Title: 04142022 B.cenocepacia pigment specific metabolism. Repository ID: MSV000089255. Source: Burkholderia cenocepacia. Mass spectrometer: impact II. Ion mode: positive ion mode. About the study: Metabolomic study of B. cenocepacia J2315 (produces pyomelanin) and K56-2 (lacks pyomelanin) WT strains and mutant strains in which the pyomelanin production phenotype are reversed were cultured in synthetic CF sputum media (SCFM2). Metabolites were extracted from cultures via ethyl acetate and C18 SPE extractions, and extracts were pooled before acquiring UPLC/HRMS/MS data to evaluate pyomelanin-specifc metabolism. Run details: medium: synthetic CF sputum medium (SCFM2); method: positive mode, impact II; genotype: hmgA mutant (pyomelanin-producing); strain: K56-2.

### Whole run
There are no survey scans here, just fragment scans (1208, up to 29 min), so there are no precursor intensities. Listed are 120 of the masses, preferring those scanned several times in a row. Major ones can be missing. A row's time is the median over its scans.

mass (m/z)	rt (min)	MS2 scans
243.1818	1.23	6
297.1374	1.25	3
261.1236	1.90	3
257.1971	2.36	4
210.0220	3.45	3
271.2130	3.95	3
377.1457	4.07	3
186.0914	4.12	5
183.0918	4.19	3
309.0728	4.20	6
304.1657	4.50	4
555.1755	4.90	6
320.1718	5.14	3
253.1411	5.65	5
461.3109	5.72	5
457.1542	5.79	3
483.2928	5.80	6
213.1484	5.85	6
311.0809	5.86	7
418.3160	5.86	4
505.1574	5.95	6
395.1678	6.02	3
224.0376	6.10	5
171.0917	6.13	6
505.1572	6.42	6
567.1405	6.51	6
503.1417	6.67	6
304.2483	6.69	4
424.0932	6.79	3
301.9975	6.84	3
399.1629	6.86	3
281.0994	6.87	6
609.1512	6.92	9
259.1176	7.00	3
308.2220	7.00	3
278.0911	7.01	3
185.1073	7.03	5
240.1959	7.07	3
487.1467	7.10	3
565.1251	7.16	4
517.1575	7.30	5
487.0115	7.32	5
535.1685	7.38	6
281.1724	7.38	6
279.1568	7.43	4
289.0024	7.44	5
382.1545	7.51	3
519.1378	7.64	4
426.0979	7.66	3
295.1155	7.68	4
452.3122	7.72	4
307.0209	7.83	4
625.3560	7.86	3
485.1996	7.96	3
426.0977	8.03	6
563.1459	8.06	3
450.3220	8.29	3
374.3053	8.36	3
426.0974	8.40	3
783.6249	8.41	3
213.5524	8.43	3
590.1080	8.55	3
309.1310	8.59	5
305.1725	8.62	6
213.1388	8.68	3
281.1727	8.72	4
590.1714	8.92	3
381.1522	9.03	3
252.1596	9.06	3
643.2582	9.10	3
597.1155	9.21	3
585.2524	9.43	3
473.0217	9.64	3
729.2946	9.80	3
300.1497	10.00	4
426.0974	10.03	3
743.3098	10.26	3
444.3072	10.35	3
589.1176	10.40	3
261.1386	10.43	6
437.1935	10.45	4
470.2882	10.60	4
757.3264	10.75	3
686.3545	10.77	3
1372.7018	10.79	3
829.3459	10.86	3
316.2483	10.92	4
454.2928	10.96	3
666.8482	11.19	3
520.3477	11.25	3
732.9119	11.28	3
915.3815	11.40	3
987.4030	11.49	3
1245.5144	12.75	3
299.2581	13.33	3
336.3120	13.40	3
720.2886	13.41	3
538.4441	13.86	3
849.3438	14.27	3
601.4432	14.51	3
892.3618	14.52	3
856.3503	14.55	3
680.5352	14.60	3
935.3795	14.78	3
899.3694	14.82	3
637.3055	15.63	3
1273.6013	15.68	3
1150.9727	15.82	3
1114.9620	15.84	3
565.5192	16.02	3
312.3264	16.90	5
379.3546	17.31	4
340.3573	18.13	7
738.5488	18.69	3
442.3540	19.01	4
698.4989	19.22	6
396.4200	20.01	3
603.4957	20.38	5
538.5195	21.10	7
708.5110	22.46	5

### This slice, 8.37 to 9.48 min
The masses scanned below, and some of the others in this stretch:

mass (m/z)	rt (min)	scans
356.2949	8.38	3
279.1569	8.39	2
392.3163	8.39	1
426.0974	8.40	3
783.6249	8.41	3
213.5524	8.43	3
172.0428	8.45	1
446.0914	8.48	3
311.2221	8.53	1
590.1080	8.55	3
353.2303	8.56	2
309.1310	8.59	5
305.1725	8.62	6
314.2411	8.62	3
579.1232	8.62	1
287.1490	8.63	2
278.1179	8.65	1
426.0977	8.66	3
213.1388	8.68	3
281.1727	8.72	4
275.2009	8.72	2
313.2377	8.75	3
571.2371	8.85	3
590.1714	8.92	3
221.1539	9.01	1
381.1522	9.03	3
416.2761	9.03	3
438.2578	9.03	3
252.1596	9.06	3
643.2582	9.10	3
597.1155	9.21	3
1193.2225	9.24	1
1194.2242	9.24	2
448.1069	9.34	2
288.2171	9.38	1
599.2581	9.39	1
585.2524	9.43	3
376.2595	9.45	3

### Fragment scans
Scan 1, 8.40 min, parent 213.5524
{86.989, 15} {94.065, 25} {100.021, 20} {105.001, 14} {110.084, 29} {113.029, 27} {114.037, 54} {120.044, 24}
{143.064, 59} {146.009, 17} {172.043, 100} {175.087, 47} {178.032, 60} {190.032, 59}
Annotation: No confident formula. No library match.

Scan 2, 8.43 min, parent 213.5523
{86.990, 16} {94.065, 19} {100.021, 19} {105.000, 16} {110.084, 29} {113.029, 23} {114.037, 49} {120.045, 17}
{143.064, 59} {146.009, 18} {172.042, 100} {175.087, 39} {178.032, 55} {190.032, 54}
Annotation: No confident formula. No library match.

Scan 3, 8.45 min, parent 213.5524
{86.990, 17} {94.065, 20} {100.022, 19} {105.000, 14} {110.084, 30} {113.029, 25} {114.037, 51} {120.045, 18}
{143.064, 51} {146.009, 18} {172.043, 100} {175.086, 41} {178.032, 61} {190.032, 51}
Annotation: No confident formula. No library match.

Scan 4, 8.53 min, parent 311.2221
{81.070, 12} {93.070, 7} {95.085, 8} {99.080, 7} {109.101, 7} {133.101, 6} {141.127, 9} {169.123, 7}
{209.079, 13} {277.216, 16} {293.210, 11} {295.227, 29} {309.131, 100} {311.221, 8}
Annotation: Low-mass fragments fit 141.127 C9H17O+, 133.101 C10H13+, 109.101 C8H13+, 95.085 C7H11+, 93.070 C7H9+, 81.070 C6H9+. No confident formula. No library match.

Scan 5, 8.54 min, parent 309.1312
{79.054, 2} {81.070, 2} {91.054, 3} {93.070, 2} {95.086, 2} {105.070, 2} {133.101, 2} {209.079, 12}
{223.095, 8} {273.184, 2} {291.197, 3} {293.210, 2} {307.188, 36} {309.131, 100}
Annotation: Ion C14H22NaO6+, likely [M+Na]+ of C14H22O6; structure open.

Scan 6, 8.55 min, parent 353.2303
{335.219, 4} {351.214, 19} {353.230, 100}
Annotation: Composition C18H34NaO5+; not identified further. This scan alone may not settle the call.

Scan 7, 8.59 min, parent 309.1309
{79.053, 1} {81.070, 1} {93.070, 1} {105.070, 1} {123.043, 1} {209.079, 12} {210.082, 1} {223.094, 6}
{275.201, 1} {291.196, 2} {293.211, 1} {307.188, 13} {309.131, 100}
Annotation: Ion C14H22NaO6+, likely [M+Na]+ of C14H22O6; structure open.
Assigned peaks: 309.131: C14H22NaO6+ precursor; 223.094: C10H16NaO4+ (C4H6O2 lost); 209.079: C9H14NaO4+; 123.043: C7H7O2+; 105.070: C8H9+; 93.070: C7H9+; 81.070: C6H9+; 79.053: C6H7+

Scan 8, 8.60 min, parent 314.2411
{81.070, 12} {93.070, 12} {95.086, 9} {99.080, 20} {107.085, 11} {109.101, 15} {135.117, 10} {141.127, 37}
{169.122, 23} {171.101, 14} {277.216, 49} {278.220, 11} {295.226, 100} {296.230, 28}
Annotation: Low-mass fragments fit 109.101 C8H13+, 99.080 C6H11O+, 95.086 C7H11+, 93.070 C7H9+, 81.070 C6H9+. No confident formula. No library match.

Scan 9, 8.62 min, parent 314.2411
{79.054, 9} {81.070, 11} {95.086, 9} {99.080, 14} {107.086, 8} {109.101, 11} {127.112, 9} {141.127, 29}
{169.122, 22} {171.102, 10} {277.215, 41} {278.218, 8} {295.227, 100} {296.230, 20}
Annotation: Low-mass fragments fit 109.101 C8H13+, 107.086 C8H11+, 99.080 C6H11O+, 95.086 C7H11+, 81.070 C6H9+, 79.054 C6H7+. No confident formula. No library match.

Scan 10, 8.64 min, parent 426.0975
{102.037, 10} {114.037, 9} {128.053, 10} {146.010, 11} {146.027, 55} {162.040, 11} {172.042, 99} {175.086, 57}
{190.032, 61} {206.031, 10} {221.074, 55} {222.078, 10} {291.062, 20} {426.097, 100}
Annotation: Ion C18H24N3O3S3+, likely [M+H]+ of C18H23N3O3S3; structure open.
Assigned peaks: 426.097: C18H24N3O3S3+ precursor; 291.062: C14H15N2OS2+; 221.074: C11H13N2OS+; 206.031: C7H12NO2S2+; 190.032: C10H8NOS+; 175.086: C10H11N2O+; 172.042: C7H10NO2S+; 162.040: C6H12NS2+; 146.027: C5H8NO2S+; 146.010: C5H8NS2+; 128.053: C6H10NS+; 114.037: C5H8NS+; 102.037: C4H8NS+
Possible structures for C18H23N3O3S3 [M+H]+ (probability): CN1C(C(=O)O)CSC1C1CSC(C2CSC(c3ccccc3O)=N2)N1C (in silico): 15%; none of these: 85%

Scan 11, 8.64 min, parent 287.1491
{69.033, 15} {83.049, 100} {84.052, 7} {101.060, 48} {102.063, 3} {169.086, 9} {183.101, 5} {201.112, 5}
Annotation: Comes out with scan 5, and together they fit one molecule, C14H22O6, as [M+Na]+ there and [M+H]+ here. That would make the ion C14H23O6+.
Assigned peaks: 201.112: C10H17O4+ (C4H6O2 lost); 183.101: C10H15O3+; 169.086: C9H13O3+; 101.060: C5H9O2+; 83.049: C5H7O+; 69.033: C4H5O+

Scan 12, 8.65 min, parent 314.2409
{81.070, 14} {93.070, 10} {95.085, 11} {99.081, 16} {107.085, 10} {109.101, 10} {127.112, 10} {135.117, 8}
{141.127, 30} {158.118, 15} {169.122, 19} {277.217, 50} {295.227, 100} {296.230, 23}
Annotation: Ion formula probably C18H33O4+. What was isolated is the M+1 isotope of that ion.

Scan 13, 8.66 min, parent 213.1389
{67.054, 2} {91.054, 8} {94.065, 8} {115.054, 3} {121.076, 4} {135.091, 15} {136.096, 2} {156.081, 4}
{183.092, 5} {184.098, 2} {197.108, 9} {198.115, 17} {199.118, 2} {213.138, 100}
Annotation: Ion C14H17N2+, likely [M+H]+ of C14H16N2; structure open. Likely class: Diazines.
Assigned peaks: 213.138: C14H17N2+ precursor; 198.115: C13H14N2+•; 197.108: C13H13N2+ (CH4 lost); 183.092: C12H11N2+ (C2H6 lost); 156.081: C11H10N+ (C3H7N lost); 135.091: C8H11N2+ (C6H6 lost); 121.076: C7H9N2+ (C7H8 lost); 115.054: C9H7+ (C5H10N2 lost); 94.065: C6H8N+; 91.054: C7H7+; 67.054: C5H7+

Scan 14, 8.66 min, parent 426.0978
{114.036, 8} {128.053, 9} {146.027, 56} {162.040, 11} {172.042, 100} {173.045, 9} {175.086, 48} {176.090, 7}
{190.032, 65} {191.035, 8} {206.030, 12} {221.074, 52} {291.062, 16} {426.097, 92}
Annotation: Ion C18H24N3O3S3+, likely [M+H]+ of C18H23N3O3S3; structure open.
Assigned peaks: 426.097: C18H24N3O3S3+ precursor; 291.062: C14H15N2OS2+; 221.074: C11H13N2OS+; 206.030: C7H12NO2S2+; 190.032: C10H8NOS+; 175.086: C10H11N2O+; 172.042: C7H10NO2S+; 162.040: C6H12NS2+; 146.027: C5H8NO2S+; 128.053: C6H10NS+; 114.036: C5H8NS+
Possible structures for C18H23N3O3S3 [M+H]+ (probability): CN1C(C(=O)O)CSC1C1CSC(C2CSC(c3ccccc3O)=N2)N1C (in silico): 15%; none of these: 85%

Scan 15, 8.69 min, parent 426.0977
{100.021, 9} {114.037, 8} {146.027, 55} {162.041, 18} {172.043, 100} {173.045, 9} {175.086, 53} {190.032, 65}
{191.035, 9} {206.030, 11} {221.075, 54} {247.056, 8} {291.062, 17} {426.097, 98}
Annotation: Ion C18H24N3O3S3+, likely [M+H]+ of C18H23N3O3S3; structure open.
Assigned peaks: 426.097: C18H24N3O3S3+ precursor; 291.062: C14H15N2OS2+; 247.056: C9H15N2O2S2+; 221.075: C11H13N2OS+; 206.030: C7H12NO2S2+; 190.032: C10H8NOS+; 175.086: C10H11N2O+; 172.043: C7H10NO2S+; 162.041: C6H12NS2+; 146.027: C5H8NO2S+; 114.037: C5H8NS+; 100.021: C4H6NS+
Possible structures for C18H23N3O3S3 [M+H]+ (probability): CN1C(C(=O)O)CSC1C1CSC(C2CSC(c3ccccc3O)=N2)N1C (in silico): 15%; none of these: 85%

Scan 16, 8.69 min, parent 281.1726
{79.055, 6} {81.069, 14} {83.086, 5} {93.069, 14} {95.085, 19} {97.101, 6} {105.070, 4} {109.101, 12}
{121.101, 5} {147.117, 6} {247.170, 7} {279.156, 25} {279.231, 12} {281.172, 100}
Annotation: Ion C14H26NaO4+, likely [M+Na]+ of C14H26O4; structure open.
Assigned peaks: 281.172: C14H26NaO4+ precursor; 147.117: C11H15+; 121.101: C9H13+; 109.101: C8H13+; 105.070: C8H9+; 97.101: C7H13+; 95.085: C7H11+; 93.069: C7H9+; 83.086: C6H11+; 81.069: C6H9+; 79.055: C6H7+
Possible structures for C14H26O4 [M+Na]+ (probability): Tetradecanedioic acid, O=C(O)CCCCCCCCCCCCC(=O)O: 39%; none of these: 61%

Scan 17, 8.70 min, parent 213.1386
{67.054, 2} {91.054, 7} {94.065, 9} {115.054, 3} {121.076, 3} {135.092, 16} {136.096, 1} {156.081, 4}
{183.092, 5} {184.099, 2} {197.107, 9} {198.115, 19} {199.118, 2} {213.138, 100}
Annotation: Ion C14H17N2+, likely [M+H]+ of C14H16N2; structure open.
Assigned peaks: 213.138: C14H17N2+ precursor; 198.115: C13H14N2+•; 197.107: C13H13N2+ (CH4 lost); 183.092: C12H11N2+ (C2H6 lost); 156.081: C11H10N+ (C3H7N lost); 135.092: C8H11N2+ (C6H6 lost); 121.076: C7H9N2+ (C7H8 lost); 115.054: C9H7+ (C5H10N2 lost); 94.065: C6H8N+; 91.054: C7H7+; 67.054: C5H7+

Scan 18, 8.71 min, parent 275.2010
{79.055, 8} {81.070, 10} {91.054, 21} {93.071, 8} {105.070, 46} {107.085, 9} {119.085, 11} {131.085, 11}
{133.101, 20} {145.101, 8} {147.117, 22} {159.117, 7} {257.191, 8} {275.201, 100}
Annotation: Composition C18H27O2+; not identified further. Likely class: Fatty Acyls.
Assigned peaks: 275.201: C18H27O2+ precursor; 159.117: C12H15+; 147.117: C11H15+; 145.101: C11H13+; 133.101: C10H13+; 131.085: C10H11+; 119.085: C9H11+; 107.085: C8H11+; 105.070: C8H9+; 93.071: C7H9+; 91.054: C7H7+; 81.070: C6H9+; 79.055: C6H7+

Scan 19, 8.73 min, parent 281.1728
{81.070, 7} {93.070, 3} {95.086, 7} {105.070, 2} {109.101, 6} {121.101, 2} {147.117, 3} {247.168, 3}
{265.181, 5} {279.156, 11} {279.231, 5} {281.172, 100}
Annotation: Ion C14H26NaO4+, likely [M+Na]+ of C14H26O4; structure open.
Assigned peaks: 281.172: C14H26NaO4+ precursor; 147.117: C11H15+; 121.101: C9H13+; 109.101: C8H13+; 105.070: C8H9+; 95.086: C7H11+; 93.070: C7H9+; 81.070: C6H9+
Possible structures for C14H26O4 [M+Na]+ (probability): Tetradecanedioic acid, O=C(O)CCCCCCCCCCCCC(=O)O: 39%; none of these: 61%

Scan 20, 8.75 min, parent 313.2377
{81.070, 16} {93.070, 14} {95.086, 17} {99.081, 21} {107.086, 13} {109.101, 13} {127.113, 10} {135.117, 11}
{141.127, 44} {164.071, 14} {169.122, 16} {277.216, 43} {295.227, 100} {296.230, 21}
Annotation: Composition C18H33O4+; not identified further.
Assigned peaks: 295.227: C18H31O3+ (H2O lost); 277.216: C18H29O2+ (2 H2O lost); 169.122: C10H17O2+; 141.127: C9H17O+; 135.117: C10H15+; 127.113: C8H15O+; 109.101: C8H13+; 107.086: C8H11+; 99.081: C6H11O+; 95.086: C7H11+; 93.070: C7H9+; 81.070: C6H9+

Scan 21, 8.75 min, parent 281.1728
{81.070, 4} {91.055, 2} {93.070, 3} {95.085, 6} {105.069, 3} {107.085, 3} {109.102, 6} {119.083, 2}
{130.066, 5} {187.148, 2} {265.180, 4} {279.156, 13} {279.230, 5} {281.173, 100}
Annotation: Ion C14H26NaO4+, likely [M+Na]+ of C14H26O4; structure open.
Assigned peaks: 281.173: C14H26NaO4+ precursor; 187.148: C14H19+; 109.102: C8H13+; 107.085: C8H11+; 105.069: C8H9+; 95.085: C7H11+; 93.070: C7H9+; 91.055: C7H7+; 81.070: C6H9+
Possible structures for C14H26O4 [M+Na]+ (probability): Tetradecanedioic acid, O=C(O)CCCCCCCCCCCCC(=O)O: 38%; none of these: 62%

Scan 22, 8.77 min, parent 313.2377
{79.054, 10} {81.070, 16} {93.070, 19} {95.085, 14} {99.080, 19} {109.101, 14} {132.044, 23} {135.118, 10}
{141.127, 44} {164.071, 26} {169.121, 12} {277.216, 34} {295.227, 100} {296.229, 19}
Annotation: Composition C18H33O4+; not identified further.
Assigned peaks: 295.227: C18H31O3+ (H2O lost); 277.216: C18H29O2+ (2 H2O lost); 169.121: C10H17O2+; 141.127: C9H17O+; 109.101: C8H13+; 99.080: C6H11O+; 95.085: C7H11+; 93.070: C7H9+; 81.070: C6H9+; 79.054: C6H7+

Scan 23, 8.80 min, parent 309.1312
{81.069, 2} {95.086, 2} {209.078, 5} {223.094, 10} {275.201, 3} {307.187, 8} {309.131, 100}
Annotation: Ion C14H22NaO6+, likely [M+Na]+ of C14H22O6; structure open.
Assigned peaks: 309.131: C14H22NaO6+ precursor; 223.094: C10H16NaO4+ (C4H6O2 lost); 209.078: C9H14NaO4+; 95.086: C7H11+; 81.069: C6H9+

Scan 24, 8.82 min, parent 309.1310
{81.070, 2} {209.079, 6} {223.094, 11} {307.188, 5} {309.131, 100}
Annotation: Composition C14H22NaO6+; not identified further.
Assigned peaks: 309.131: C14H22NaO6+ precursor; 223.094: C10H16NaO4+ (C4H6O2 lost); 209.079: C9H14NaO4+; 81.070: C6H9+

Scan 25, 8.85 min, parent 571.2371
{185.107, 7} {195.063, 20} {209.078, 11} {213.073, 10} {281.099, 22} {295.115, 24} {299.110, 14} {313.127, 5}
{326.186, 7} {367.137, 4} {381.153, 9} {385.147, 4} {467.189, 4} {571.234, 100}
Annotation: Ion C25H40NaO13+, likely [M+Na]+ of C25H40O13; structure open.
Assigned peaks: 571.234: C25H40NaO13+ precursor; 467.189: C21H32NaO10+; 385.147: C16H26NaO9+; 381.153: C17H26NaO8+; 299.110: C12H20NaO7+; 295.115: C13H20NaO6+; 281.099: C12H18NaO6+; 213.073: C8H14NaO5+; 209.078: C9H14NaO4+; 195.063: C8H12NaO4+
Possible structures for C25H40O13 [M+Na]+ (probability): COC(=O)CC(C)OC(=O)CC(C)OC(=O)CC(C)OC(=O)CC(C)OC(=O)CC(C)OC(=O)CC(C)O (in silico): 18%; CCC(O)C(=O)OC(CC)C(=O)OC(CC)C(=O)OC(CC)C(=O)OC(CC)C(=O)OC(CC)C(=O)OC: 4%; none of these: 78%

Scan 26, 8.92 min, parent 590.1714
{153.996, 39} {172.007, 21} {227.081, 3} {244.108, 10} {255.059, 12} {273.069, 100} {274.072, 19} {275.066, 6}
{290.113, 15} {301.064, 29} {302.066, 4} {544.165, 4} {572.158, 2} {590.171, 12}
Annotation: Ion formula probably C29H28N5O7S+.
Assigned peaks: 590.171: C29H28N5O7S+ precursor; 255.059: C14H11N2OS+; 244.108: C13H14N3O2+; 172.007: C6H6NO3S+; 153.996: C6H4NO2S+

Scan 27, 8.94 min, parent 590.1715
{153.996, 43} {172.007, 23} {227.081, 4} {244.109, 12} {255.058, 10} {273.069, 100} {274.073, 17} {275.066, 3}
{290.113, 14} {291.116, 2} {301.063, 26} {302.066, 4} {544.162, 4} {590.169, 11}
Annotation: Ion formula probably C29H28N5O7S+.
Assigned peaks: 590.169: C29H28N5O7S+ precursor; 301.063: C15H13N2O3S+; 255.058: C14H11N2OS+; 244.109: C13H14N3O2+; 172.007: C6H6NO3S+; 153.996: C6H4NO2S+

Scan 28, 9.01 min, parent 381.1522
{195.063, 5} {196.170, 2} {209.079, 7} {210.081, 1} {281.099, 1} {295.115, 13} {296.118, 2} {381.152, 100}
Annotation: Ion C17H26NaO8+, likely [M+Na]+ of C17H26O8; structure open.
Assigned peaks: 381.152: C17H26NaO8+ precursor; 295.115: C13H20NaO6+ (C4H6O2 lost); 281.099: C12H18NaO6+; 209.079: C9H14NaO4+; 195.063: C8H12NaO4+
Possible structures for C17H26O8 [M+Na]+ (probability): CC1CCC(=O)OC(C)CC(=O)OC(C)CC(=O)OC(C)CC(=O)O1 (in silico): 15%; CCC1CC(=O)OC(C)CC(=O)OC(C)CC(=O)OC(C)CC(=O)O1 (in silico): 5%; none of these: 80%

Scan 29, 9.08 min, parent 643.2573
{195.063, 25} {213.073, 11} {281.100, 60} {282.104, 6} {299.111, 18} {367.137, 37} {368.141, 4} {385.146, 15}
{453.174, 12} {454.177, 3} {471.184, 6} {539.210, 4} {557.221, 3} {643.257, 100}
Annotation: [M+Na]+ of C28H44O15, probably CC(O)CC(=O)OC(C)CC(=O)OC(C)CC(=O)OC(C)CC(=O)OC(C)CC(=O)OC(C)CC(=O)OC(C)CC(=O)O. Likely class: Carboxylic acids and derivatives.
Assigned peaks: 643.257: C28H44NaO15+ precursor; 539.210: C24H36NaO12+; 471.184: C20H32NaO11+; 385.146: C16H26NaO9+; 367.137: C16H24NaO8+; 299.111: C12H20NaO7+; 281.100: C12H18NaO6+; 213.073: C8H14NaO5+; 195.063: C8H12NaO4+
Possible structures for C28H44O15 [M+Na]+ (probability): CC(O)CC(=O)OC(C)CC(=O)OC(C)CC(=O)OC(C)CC(=O)OC(C)CC(=O)OC(C)CC(=O)OC(C)CC(=O)O: 80%; none of these: 20%

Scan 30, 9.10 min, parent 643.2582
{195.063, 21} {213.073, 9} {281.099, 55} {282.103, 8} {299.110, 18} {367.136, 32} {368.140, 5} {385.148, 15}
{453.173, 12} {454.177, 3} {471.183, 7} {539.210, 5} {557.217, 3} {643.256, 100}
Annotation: [M+Na]+ of C28H44O15, probably CC(O)CC(=O)OC(C)CC(=O)OC(C)CC(=O)OC(C)CC(=O)OC(C)CC(=O)OC(C)CC(=O)OC(C)CC(=O)O. Likely class: Carboxylic acids and derivatives.
Assigned peaks: 643.256: C28H44NaO15+ precursor; 471.183: C20H32NaO11+; 453.173: C20H30NaO10+; 385.148: C16H26NaO9+; 367.136: C16H24NaO8+; 299.110: C12H20NaO7+; 281.099: C12H18NaO6+; 213.073: C8H14NaO5+; 195.063: C8H12NaO4+
Possible structures for C28H44O15 [M+Na]+ (probability): CC(O)CC(=O)OC(C)CC(=O)OC(C)CC(=O)OC(C)CC(=O)OC(C)CC(=O)OC(C)CC(=O)OC(C)CC(=O)O: 80%; none of these: 20%

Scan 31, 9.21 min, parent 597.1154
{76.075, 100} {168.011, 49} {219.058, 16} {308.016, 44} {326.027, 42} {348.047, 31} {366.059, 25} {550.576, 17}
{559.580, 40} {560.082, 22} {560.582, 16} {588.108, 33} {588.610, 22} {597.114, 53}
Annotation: Low-mass fragments fit 76.075 C3H10NO+. No confident formula. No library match.

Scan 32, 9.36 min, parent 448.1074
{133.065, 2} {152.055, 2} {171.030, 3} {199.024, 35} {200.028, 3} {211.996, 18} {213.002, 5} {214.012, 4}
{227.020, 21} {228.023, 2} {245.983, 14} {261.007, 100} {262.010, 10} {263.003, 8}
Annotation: No confident formula. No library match.

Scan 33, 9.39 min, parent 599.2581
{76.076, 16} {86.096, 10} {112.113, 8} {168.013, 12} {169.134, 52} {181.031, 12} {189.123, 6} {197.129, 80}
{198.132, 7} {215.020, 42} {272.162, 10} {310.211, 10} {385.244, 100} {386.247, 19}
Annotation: Low-mass fragments fit 169.134 C9H17N2O+, 86.096 C5H12N+, 76.076 C3H10NO+. No confident formula. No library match.

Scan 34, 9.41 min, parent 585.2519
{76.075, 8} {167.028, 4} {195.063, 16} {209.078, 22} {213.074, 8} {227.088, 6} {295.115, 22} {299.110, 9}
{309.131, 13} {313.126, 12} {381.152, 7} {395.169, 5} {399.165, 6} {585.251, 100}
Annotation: Low-mass fragments fit 76.075 C3H10NO+. No confident formula. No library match.

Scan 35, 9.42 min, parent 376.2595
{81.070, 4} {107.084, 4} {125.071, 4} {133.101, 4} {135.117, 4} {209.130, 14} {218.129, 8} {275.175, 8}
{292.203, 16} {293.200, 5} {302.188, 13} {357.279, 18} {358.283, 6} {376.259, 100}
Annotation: Ion C21H34N3O3+, likely [M+H]+ of C21H33N3O3; structure open.
Assigned peaks: 376.259: C21H34N3O3+ precursor; 302.188: C19H26O3+•; 293.200: C20H25N2+; 275.175: C16H23N2O2+; 218.129: C12H16N3O+; 135.117: C10H15+; 133.101: C10H13+; 125.071: C6H9N2O+; 81.070: C6H9+
Possible structures for C21H33N3O3 [M+H]+ (probability): CC(C)(C)C(=O)Nc1cc(NC(=O)C(C)(C)C)cc(NC(=O)C(C)(C)C)c1: 51%; N-[3,5-bis(2-methylbutanoylamino)phenyl]-2-methylbutanamide, CCC(C)C(=O)Nc1cc(NC(=O)C(C)CC)cc(NC(=O)C(C)CC)c1: 4%; none of these: 45%

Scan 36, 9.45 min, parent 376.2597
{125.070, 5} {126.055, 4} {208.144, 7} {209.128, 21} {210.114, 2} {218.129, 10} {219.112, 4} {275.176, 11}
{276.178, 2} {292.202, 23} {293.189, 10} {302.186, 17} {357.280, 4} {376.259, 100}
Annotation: [M+H]+ of C21H33N3O3, probably CC(C)(C)C(=O)Nc1cc(NC(=O)C(C)(C)C)cc(NC(=O)C(C)(C)C)c1. Likely class: Benzene and substituted derivatives.
Assigned peaks: 376.259: C21H34N3O3+ precursor; 302.186: C17H24N3O2+ (C4H10O lost); 292.202: C16H26N3O2+ from *Nc1cc(NC(=O)C(C)(C)C)cc(NC(=O)C(C)(C)C)c1; 219.112: C12H15N2O2+; 218.129: C12H16N3O+; 209.128: C11H17N2O2+; 208.144: C11H18N3O+; 126.055: C6H8NO2+; 125.070: C6H9N2O+
Possible structures for C21H33N3O3 [M+H]+ (probability): CC(C)(C)C(=O)Nc1cc(NC(=O)C(C)(C)C)cc(NC(=O)C(C)(C)C)c1: 71%; none of these: 29%

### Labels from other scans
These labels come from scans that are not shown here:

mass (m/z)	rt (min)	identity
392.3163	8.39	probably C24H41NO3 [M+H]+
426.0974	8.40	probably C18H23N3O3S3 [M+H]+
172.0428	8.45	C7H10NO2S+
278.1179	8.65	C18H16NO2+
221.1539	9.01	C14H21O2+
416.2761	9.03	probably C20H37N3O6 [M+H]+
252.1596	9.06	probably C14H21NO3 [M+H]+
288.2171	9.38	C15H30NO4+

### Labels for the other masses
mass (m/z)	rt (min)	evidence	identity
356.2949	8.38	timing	probably [M+H-2H2O]+ of the molecule that gives 392.3163 (C24H41NO3)
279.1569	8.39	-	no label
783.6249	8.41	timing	probably [2M+H]+ of the molecule that gives 392.3163 (C24H41NO3)
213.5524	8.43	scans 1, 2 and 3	no label
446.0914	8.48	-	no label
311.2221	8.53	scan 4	no label
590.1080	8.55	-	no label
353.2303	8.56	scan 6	probably C18H34NaO5+
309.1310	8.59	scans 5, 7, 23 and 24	probably C14H22O6 [M+Na]+
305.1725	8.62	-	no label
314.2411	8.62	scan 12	perhaps an isotope peak of C18H33O4+
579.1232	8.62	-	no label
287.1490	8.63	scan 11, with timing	probably [M+H]+ of the molecule that gives 309.1310 (C14H22O6)
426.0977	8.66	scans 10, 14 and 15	probably C18H23N3O3S3 [M+H]+
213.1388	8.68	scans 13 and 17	probably C14H16N2 [M+H]+
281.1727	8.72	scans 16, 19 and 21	probably C14H26O4 [M+Na]+
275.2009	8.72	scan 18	C18H27O2+
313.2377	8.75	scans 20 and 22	C18H33O4+
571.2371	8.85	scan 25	probably C25H40O13 [M+Na]+
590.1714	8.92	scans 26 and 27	tentatively C29H28N5O7S+
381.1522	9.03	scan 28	probably C17H26O8 [M+Na]+
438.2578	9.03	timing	probably [M+Na]+ of the molecule that gives 416.2761 (C20H37N3O6)
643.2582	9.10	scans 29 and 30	likely CC(O)CC(=O)OC(C)CC(=O)OC(C)CC(=O)OC(C)CC(=O)OC(C)CC(=O)OC(C)CC(=O)OC(C)CC(=O)O, C28H44O15 [M+Na]+, usually a lab contaminant
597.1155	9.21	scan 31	no label
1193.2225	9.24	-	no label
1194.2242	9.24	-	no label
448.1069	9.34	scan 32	no label
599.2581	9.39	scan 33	no label
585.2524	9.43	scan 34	no label
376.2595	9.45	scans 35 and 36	likely CC(C)(C)C(=O)Nc1cc(NC(=O)C(C)(C)C)cc(NC(=O)C(C)(C)C)c1, C21H33N3O3 [M+H]+, usually a lab contaminant

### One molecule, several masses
- At 8.39 min, 3 masses probably come from one molecule, C24H41NO3: 392.3163 [M+H]+, 356.2949 [M+H-2H2O]+ and 783.6249 [2M+H]+.
- At 8.59 min, 2 masses probably come from one molecule, C14H22O6: 309.1310 [M+Na]+ and 287.1490 [M+H]+.
- At 9.03 min, 2 masses probably come from one molecule, C20H37N3O6: 416.2761 [M+H]+ and 438.2578 [M+Na]+.